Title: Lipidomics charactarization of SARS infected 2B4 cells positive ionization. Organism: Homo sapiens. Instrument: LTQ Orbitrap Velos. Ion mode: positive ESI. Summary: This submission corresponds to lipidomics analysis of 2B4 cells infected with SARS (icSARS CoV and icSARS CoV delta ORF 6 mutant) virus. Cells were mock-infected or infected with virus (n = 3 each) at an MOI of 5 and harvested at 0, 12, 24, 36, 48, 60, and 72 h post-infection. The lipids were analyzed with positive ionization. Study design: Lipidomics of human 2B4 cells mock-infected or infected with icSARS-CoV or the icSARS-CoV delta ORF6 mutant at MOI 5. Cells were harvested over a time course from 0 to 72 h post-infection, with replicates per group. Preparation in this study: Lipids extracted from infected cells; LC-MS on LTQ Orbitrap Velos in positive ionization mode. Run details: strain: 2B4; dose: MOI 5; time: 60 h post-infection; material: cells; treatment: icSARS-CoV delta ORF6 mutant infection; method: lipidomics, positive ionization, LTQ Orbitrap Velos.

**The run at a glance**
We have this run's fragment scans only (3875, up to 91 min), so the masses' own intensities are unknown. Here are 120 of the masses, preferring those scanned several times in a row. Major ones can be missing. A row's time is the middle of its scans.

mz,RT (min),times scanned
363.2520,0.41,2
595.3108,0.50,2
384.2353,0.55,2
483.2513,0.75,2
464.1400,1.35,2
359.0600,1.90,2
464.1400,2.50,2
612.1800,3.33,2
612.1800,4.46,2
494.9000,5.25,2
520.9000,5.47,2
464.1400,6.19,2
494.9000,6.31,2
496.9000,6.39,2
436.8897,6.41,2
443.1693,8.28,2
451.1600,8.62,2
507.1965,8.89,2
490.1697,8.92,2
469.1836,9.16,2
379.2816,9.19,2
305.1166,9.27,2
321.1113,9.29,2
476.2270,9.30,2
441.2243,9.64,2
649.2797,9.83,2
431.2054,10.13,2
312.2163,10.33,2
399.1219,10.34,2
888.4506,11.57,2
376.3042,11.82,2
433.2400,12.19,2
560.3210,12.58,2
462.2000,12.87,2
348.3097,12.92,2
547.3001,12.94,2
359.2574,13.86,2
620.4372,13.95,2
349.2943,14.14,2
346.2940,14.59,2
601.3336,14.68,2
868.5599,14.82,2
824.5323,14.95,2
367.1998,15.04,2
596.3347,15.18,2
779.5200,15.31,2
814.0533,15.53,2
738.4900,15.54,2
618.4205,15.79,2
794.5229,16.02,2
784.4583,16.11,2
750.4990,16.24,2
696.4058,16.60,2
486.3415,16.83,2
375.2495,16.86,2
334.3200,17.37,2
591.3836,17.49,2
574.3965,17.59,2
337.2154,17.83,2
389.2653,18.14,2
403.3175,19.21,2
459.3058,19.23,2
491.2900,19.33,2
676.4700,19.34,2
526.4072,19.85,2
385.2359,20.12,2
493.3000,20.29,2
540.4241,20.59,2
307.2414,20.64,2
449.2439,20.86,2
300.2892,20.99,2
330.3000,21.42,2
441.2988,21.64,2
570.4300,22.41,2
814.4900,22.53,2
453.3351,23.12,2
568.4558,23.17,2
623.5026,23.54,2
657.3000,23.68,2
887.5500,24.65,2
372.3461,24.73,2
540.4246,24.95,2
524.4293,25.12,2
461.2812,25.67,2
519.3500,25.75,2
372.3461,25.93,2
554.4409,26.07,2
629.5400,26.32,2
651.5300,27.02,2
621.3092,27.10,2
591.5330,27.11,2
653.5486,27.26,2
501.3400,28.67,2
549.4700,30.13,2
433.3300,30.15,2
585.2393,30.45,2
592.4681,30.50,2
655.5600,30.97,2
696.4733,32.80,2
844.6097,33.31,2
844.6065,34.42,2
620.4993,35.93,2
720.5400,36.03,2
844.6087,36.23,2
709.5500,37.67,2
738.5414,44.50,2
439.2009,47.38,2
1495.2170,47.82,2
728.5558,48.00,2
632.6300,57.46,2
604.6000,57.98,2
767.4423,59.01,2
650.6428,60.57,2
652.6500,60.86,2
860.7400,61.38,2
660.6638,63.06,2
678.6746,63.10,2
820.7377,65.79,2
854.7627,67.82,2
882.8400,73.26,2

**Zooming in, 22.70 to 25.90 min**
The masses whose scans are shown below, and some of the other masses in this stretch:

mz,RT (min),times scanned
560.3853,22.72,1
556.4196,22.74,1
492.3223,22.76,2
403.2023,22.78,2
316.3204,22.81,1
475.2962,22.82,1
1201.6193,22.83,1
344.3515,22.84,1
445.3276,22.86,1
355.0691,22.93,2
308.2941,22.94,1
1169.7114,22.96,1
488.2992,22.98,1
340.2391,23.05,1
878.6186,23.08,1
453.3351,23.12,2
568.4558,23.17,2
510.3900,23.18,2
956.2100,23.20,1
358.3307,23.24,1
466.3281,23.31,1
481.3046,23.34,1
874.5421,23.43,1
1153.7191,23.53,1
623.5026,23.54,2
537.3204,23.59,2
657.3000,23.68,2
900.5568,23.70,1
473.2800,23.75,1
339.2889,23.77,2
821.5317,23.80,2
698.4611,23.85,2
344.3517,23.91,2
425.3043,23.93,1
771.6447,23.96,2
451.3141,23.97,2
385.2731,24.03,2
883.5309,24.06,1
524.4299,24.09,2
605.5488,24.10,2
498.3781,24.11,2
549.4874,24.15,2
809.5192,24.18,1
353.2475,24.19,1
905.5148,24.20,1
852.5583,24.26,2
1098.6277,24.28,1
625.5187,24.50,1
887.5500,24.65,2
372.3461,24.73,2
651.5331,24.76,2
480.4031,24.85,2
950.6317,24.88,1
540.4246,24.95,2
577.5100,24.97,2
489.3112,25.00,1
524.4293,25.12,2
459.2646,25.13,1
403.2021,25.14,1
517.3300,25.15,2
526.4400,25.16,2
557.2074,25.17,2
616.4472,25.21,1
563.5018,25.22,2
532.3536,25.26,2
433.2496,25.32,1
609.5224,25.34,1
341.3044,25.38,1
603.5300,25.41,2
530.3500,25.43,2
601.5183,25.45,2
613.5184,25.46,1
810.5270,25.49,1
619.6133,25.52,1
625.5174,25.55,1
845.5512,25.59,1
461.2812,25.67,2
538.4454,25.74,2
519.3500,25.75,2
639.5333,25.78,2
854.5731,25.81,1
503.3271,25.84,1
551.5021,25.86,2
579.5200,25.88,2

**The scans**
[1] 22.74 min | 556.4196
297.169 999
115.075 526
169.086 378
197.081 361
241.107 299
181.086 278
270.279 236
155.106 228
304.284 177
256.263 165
Tentative composition C31H58NO7+.
Assigned peaks: 304.284: C17H38NO3+; 297.169: C16H25O5+; 270.279: C17H36NO+; 256.263: C16H34NO+; 241.107: C12H17O5+; 197.081: C10H13O4+; 181.086: C10H13O3+; 169.086: C9H13O3+; 155.106: C9H15O2+; 115.075: C6H11O2+

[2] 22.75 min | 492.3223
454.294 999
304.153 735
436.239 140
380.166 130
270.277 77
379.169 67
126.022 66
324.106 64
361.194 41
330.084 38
Tentative composition C28H47NO4P+. This ion alone may not settle the call.

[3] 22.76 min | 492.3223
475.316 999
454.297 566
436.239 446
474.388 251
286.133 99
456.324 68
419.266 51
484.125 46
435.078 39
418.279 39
Tentative composition C28H47NO4P+. This ion alone may not settle the call. Some main peaks are unassigned, so the spectrum may be mixed.

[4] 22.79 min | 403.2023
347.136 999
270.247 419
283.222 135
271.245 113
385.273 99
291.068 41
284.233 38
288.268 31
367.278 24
Tentative composition C23H32O4P+. A better scan would help confirm this. Some main peaks are unassigned, so the spectrum may be mixed.

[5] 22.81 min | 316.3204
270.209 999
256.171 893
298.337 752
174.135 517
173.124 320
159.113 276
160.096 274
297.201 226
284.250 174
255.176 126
Tentative composition C19H42NO2+.

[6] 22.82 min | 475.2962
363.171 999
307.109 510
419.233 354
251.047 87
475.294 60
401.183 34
Ion C28H44O4P+, likely [M+H]+ of C28H43O4P; structure open. Likely class: Organic phosphoric acids and derivatives.
Structure candidates for C28H43O4P [M+H]+, most likely first: bis(2,4-ditert-butylphenyl) hydrogen phosphate, CC(C)(C)c1ccc(OP(=O)(O)Oc2ccc(C(C)(C)C)cc2C(C)(C)C)c(C(C)(C)C)c1: 36%; not listed: 64%
Assigned peaks: 475.294: C28H44O4P+ precursor; 419.233: C24H36O4P+ (C4H8 lost); 363.171: C20H28O4P+; 307.109: C16H20O4P+; 251.047: C12H12O4P+

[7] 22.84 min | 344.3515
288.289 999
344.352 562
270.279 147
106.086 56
Ion formula C21H46NO2+; adduct and structure open.
Assigned peaks: 344.352: C21H46NO2+ precursor; 288.289: C17H38NO2+ (C4H8 lost); 270.279: C17H36NO+ (C4H10O lost)

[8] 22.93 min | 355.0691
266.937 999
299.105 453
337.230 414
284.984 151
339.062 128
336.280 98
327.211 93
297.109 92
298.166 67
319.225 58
Reads as siloxane background ion. A better scan would help confirm this.

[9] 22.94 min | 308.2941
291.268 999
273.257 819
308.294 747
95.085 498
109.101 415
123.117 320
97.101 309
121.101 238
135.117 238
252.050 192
A weak lead: FA 20:2 amide, C20H37NO, [M+H]+.
Assigned peaks: 308.294: C20H38NO+ precursor; 291.268: C20H35O+ (NH3 lost); 273.257: C20H33+ (H2O + NH3 lost); 135.117: C10H15+; 123.117: C9H15+; 121.101: C9H13+; 109.101: C8H13+; 97.101: C7H13+; 95.085: C7H11+

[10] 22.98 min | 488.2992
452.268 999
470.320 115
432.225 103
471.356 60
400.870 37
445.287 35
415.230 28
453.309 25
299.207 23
Tentative composition C28H42NO6+. A better scan would help confirm this. Some main peaks are unassigned, so the spectrum may be mixed.

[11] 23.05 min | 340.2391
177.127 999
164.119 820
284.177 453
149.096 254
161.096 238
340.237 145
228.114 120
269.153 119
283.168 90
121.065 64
[M]+ of 2,2`-Methylenebis(6-tert-butyl-p-cresol) (C23H32O2); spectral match. Cc1cc(Cc2cc(C)cc(C(C)(C)C)c2O)c(O)c(C(C)(C)C)c1 No standard was run, so an isomer is possible. Belongs to Benzenoids / Benzene and substituted derivatives.
Assigned peaks: 340.237: C23H32O2+ precursor; 284.177: C19H24O2+•; 283.168: C19H23O2+ (piece *c1cc(C)cc(Cc2cc(C)cc(C(C)(C)C)c2O)c1O); 269.153: C18H21O2+ (C5H11 lost); 228.114: C15H16O2+•; 177.127: C12H17O+ (piece *Cc1cc(C)cc(C(C)(C)C)c1O); 164.119: C11H16O+•; 161.096: C11H13O+; 149.096: C10H13O+; 121.065: C8H9O+

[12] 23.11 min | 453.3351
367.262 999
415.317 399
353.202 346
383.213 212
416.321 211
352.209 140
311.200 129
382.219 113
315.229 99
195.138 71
Tentative composition C30H45O3+.

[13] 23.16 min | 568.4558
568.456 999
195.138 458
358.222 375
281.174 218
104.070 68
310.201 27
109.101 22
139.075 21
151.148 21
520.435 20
Tentative composition C33H62NO6+.
Assigned peaks: 568.456: C33H62NO6+ precursor; 520.435: C32H58NO4+ (CH4O2 lost); 358.222: C18H32NO6+; 310.201: C17H28NO4+; 281.174: C16H25O4+; 195.138: C12H19O2+; 151.148: C11H19+; 139.075: C8H11O2+; 109.101: C8H13+; 104.070: C4H10NO2+

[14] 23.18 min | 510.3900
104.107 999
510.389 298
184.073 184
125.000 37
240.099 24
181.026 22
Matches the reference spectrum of LPC O-18:0: C26H56NO6P, ion [M+H]+. (ether lysophosphatidylcholine).
Assigned peaks: 510.389: C26H57NO6P+ precursor; 240.099: C8H19NO5P+; 184.073: C5H15NO4P+; 181.026: C5H10O5P+; 125.000: C2H6O4P+; 104.107: C5H14NO+

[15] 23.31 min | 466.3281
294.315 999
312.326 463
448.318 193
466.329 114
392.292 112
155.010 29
Ion C23H49NO6P+, likely [M+H]+ of C23H48NO6P; structure open. Likely class: Glycerophospholipids.
Assigned peaks: 466.329: C23H49NO6P+ precursor; 448.318: C23H47NO5P+ (H2O lost); 392.292: C20H43NO4P+ (C3H6O2 lost); 312.326: C20H42NO+; 294.315: C20H40N+

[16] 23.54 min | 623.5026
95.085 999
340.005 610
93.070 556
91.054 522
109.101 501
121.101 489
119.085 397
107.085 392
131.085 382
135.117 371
Ion C41H67O4+, likely [M+H-H2O]+ of C41H68O5; structure open. Likely class: Glycerolipids.
Assigned peaks: 135.117: C10H15+; 131.085: C10H11+; 121.101: C9H13+; 119.085: C9H11+; 109.101: C8H13+; 107.085: C8H11+; 95.085: C7H11+; 93.070: C7H9+; 91.054: C7H7+

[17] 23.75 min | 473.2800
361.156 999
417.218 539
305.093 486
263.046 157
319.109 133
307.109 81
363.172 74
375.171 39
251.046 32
Ion C28H42O4P+, likely [M+H]+ of C28H41O4P; structure open. Likely class: Organic phosphoric acids and derivatives.
Structure candidates for C28H41O4P [M+H]+, most likely first: CC(C)(C)c1cc2c(c(C(C)(C)C)c1)OP(=O)(O)Oc1c-2cc(C(C)(C)C)cc1C(C)(C)C: 49%; CCCc1cc2c(c(C(C)(C)C)c1)OP(=O)(O)Oc1c(cc(CCC)cc1C(C)(C)C)CC2: 3%; not listed: 48%
Assigned peaks: 417.218: C24H34O4P+ (C4H8 lost); 363.172: C20H28O4P+; 361.156: C20H26O4P+; 319.109: C17H20O4P+; 307.109: C16H20O4P+; 305.093: C16H18O4P+; 263.046: C13H12O4P+

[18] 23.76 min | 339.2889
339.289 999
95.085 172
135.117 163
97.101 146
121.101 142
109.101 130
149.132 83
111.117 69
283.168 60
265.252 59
Ion formula C21H39O3+; adduct and structure open.
Assigned peaks: 339.289: C21H39O3+ precursor; 265.252: C18H33O+ (C3H6O2 lost); 149.132: C11H17+; 135.117: C10H15+; 121.101: C9H13+; 111.117: C8H15+; 109.101: C8H13+; 97.101: C7H13+; 95.085: C7H11+

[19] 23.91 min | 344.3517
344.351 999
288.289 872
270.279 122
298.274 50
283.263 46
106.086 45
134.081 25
Ion formula C21H46NO2+; adduct and structure open.
Assigned peaks: 344.351: C21H46NO2+ precursor; 288.289: C17H38NO2+ (C4H8 lost); 270.279: C17H36NO+ (C4H10O lost)

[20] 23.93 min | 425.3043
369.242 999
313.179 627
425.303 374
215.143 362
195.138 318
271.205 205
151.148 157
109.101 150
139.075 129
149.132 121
Ion formula C28H41O3+; adduct and structure open.
Assigned peaks: 425.303: C28H41O3+ precursor; 369.242: C24H33O3+ (C4H8 lost); 313.179: C20H25O3+; 271.205: C19H27O+; 215.143: C15H19O+; 195.138: C12H19O2+; 151.148: C11H19+; 149.132: C11H17+; 139.075: C8H11O2+; 109.101: C8H13+

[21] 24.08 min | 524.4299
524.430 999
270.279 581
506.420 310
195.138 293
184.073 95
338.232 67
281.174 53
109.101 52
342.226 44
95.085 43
Tentative composition C31H58NO5+.
Assigned peaks: 524.430: C31H58NO5+ precursor; 506.420: C31H56NO4+ (H2O lost); 342.226: C18H32NO5+; 338.232: C19H32NO4+; 281.174: C16H25O4+; 270.279: C17H36NO+; 195.138: C12H19O2+; 109.101: C8H13+; 95.085: C7H11+

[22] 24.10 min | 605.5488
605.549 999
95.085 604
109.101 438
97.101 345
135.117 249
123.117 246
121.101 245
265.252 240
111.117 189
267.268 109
Ion formula C39H73O4+; adduct and structure open. Likely class: Glycerolipids.
Assigned peaks: 605.549: C39H73O4+ precursor; 267.268: C18H35O+; 265.252: C18H33O+; 135.117: C10H15+; 123.117: C9H15+; 121.101: C9H13+; 111.117: C8H15+; 109.101: C8H13+; 97.101: C7H13+; 95.085: C7H11+

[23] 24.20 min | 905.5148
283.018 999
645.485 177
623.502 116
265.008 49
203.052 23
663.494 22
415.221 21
Lipid PI 38:6 (C47H79O13P, [M+Na]+); chains and positions are not fixed.
Assigned peaks: 283.018: C6H13NaO9P+; 265.008: C6H11NaO8P+

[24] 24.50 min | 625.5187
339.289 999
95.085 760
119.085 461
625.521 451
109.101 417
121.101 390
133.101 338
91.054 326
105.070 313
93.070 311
Ion C41H69O4+, likely [M+H-H2O]+ of C41H70O5; structure open. Likely class: Glycerolipids.
Assigned peaks: 625.521: C41H69O4+ precursor; 339.289: C21H39O3+; 133.101: C10H13+; 121.101: C9H13+; 119.085: C9H11+; 109.101: C8H13+; 105.070: C8H9+; 95.085: C7H11+; 93.070: C7H9+; 91.054: C7H7+

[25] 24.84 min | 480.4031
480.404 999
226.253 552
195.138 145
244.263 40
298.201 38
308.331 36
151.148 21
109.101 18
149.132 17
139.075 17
Tentative composition C29H54NO4+.
Assigned peaks: 480.404: C29H54NO4+ precursor; 308.331: C21H42N+; 298.201: C16H28NO4+; 244.263: C15H34NO+; 226.253: C15H32N+; 195.138: C12H19O2+

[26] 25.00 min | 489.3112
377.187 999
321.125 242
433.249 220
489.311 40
Ion C29H46O4P+, likely [M+H]+ of C29H45O4P; structure open.
Structure candidates for C29H45O4P [M+H]+, most likely first: bis(2,4-ditert-butylphenyl) methyl phosphate, COP(=O)(Oc1ccc(C(C)(C)C)cc1C(C)(C)C)Oc1ccc(C(C)(C)C)cc1C(C)(C)C: 24%; not listed: 76%
Assigned peaks: 489.311: C29H46O4P+ precursor; 433.249: C25H38O4P+ (C4H8 lost); 377.187: C21H30O4P+; 321.125: C17H22O4P+

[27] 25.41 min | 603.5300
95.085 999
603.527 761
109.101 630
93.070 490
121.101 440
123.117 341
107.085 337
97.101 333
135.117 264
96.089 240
Level 4: C39H71O4+.
Assigned peaks: 603.527: C39H71O4+ precursor; 135.117: C10H15+; 123.117: C9H15+; 121.101: C9H13+; 109.101: C8H13+; 107.085: C8H11+; 97.101: C7H13+; 95.085: C7H11+; 93.070: C7H9+

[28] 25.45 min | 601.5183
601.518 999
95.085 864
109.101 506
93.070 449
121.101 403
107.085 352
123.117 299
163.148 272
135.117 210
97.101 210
Ion C39H69O4+, likely [M+H-H2O]+ of C39H70O5; structure open. Likely class: Glycerolipids.
Assigned peaks: 601.518: C39H69O4+ precursor; 163.148: C12H19+; 135.117: C10H15+; 123.117: C9H15+; 121.101: C9H13+; 109.101: C8H13+; 107.085: C8H11+; 97.101: C7H13+; 95.085: C7H11+; 93.070: C7H9+

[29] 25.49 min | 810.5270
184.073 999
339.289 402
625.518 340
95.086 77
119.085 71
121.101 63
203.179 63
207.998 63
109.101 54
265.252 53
PS 38:5, C44H76NO10P, [M+H]+; phosphatidylserine by its class-specific fragments. Only the total of carbons and double bonds is known.
Assigned peaks: 339.289: C21H39O3+; 265.252: C18H33O+; 203.179: C15H23+; 121.101: C9H13+; 119.085: C9H11+; 109.101: C8H13+; 95.086: C7H11+

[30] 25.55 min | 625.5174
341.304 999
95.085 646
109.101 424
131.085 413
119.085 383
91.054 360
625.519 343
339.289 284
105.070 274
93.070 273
Ion formula C41H69O4+; adduct and structure open. Likely class: Glycerolipids.
Assigned peaks: 625.519: C41H69O4+ precursor; 341.304: C21H41O3+; 339.289: C21H39O3+; 131.085: C10H11+; 119.085: C9H11+; 109.101: C8H13+; 105.070: C8H9+; 95.085: C7H11+; 93.070: C7H9+; 91.054: C7H7+

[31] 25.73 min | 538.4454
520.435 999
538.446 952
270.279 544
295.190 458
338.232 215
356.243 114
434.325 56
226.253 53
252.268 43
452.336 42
Tentative composition C32H60NO5+.
Assigned peaks: 538.446: C32H60NO5+ precursor; 520.435: C32H58NO4+ (H2O lost); 452.336: C26H46NO5+ (C6H14 lost); 356.243: C19H34NO5+; 338.232: C19H32NO4+; 295.190: C17H27O4+; 270.279: C17H36NO+; 252.268: C17H34N+; 226.253: C15H32N+

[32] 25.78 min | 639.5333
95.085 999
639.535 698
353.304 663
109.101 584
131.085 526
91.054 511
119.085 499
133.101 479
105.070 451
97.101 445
Tentative composition C42H71O4+.
Assigned peaks: 639.535: C42H71O4+ precursor; 353.304: C22H41O3+; 133.101: C10H13+; 131.085: C10H11+; 119.085: C9H11+; 109.101: C8H13+; 105.070: C8H9+; 97.101: C7H13+; 95.085: C7H11+; 91.054: C7H7+

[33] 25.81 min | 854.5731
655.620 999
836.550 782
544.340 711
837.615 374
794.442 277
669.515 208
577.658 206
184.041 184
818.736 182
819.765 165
Tentative composition C43H85NO13P+. A better scan would help confirm this.

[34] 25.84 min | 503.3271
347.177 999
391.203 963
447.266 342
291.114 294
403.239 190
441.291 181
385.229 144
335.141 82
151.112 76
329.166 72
Ion C30H48O4P+, likely [M+H]+ of C30H47O4P; structure open. Likely class: Benzene and substituted derivatives.
Structure candidates for C30H47O4P [M+H]+, most likely first: bis(2,4-ditert-butylphenyl) 2-hydroxyethyl phosphite, CC(C)(C)c1ccc(OP(OCCO)Oc2ccc(C(C)(C)C)cc2C(C)(C)C)c(C(C)(C)C)c1: 42%; not listed: 58%
Assigned peaks: 447.266: C26H40O4P+ (C4H8 lost); 403.239: C24H36O3P+; 391.203: C22H32O4P+; 347.177: C20H28O3P+; 335.141: C18H24O4P+; 291.114: C16H20O3P+; 151.112: C10H15O+

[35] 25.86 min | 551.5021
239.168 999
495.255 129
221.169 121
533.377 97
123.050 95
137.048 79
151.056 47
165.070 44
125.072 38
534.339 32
Ion formula C35H67O4+; adduct and structure open. A better scan would help confirm this.

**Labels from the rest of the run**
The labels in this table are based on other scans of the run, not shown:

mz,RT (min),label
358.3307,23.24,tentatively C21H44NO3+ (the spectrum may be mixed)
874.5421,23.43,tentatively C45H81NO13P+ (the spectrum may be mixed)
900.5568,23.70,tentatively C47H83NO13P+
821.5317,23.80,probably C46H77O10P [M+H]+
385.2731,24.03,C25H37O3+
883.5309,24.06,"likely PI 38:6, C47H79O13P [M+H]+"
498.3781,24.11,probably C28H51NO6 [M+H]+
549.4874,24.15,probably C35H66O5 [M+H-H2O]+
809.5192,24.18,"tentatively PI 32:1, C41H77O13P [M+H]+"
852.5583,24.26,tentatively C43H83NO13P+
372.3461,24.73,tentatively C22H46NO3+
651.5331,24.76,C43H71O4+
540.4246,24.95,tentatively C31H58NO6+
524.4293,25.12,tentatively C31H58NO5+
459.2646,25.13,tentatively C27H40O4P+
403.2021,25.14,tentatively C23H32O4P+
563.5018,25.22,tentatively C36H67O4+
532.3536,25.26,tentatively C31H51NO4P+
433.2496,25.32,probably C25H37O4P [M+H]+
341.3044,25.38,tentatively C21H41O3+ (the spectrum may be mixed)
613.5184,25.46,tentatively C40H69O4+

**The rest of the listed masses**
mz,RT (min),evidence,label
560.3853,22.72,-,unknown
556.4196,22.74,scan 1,tentatively C31H58NO7+
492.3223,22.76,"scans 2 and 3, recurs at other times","tentatively C28H47NO4P+ (perhaps background, or a peak's tail)"
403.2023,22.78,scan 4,tentatively C23H32O4P+ (the spectrum may be mixed)
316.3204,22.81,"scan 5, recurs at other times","tentatively C19H42NO2+ (perhaps background, or a peak's tail)"
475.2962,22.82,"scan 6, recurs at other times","probably C28H43O4P [M+H]+ (perhaps background, or a peak's tail)"
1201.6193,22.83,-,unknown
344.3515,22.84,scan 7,C21H46NO2+
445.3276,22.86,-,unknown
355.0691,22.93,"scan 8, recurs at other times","probably a siloxane background ion (perhaps background, or a peak's tail)"
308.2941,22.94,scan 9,"tentatively FA 20:2 amide, C20H37NO [M+H]+"
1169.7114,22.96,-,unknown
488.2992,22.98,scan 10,tentatively C28H42NO6+ (the spectrum may be mixed)
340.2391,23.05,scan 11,"putatively 2,2`-Methylenebis(6-tert-butyl-p-cresol), C23H32O2 [M]+, usually a lab contaminant"
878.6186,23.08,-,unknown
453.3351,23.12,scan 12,tentatively C30H45O3+
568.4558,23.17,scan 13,tentatively C33H62NO6+
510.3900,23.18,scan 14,"putatively LPC O-18:0, C26H56NO6P [M+H]+"
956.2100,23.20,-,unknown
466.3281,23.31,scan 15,probably C23H48NO6P [M+H]+
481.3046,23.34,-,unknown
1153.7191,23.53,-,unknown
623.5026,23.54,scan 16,probably C41H68O5 [M+H-H2O]+
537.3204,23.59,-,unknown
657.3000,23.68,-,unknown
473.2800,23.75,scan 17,probably C28H41O4P [M+H]+
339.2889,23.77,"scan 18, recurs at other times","C21H39O3+ (perhaps background, or a peak's tail)"
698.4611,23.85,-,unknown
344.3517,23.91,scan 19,C21H46NO2+
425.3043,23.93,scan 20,C28H41O3+
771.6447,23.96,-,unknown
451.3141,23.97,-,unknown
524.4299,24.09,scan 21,tentatively C31H58NO5+
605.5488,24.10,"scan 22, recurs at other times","C39H73O4+ (perhaps background, or a peak's tail)"
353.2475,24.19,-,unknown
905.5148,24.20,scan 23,"PI 38:6, C47H79O13P [M+Na]+"
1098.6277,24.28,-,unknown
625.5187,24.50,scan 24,probably C41H70O5 [M+H-H2O]+
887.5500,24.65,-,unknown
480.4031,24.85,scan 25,tentatively C29H54NO4+
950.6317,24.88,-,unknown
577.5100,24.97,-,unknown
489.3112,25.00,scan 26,probably C29H45O4P [M+H]+
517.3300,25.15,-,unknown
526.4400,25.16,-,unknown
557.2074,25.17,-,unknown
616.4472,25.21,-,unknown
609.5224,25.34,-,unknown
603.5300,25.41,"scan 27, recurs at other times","C39H71O4+ (perhaps background, or a peak's tail)"
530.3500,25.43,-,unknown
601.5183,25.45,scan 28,probably C39H70O5 [M+H-H2O]+
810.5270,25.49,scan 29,"PS 38:5, C44H76NO10P [M+H]+"
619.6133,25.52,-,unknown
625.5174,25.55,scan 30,C41H69O4+
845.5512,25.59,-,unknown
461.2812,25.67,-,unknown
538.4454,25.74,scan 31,tentatively C32H60NO5+
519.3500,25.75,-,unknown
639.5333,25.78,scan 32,tentatively C42H71O4+
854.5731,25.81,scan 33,tentatively C43H85NO13P+
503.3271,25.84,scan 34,probably C30H47O4P [M+H]+
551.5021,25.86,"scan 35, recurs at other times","probably C35H67O4+ (perhaps background, or a peak's tail)"
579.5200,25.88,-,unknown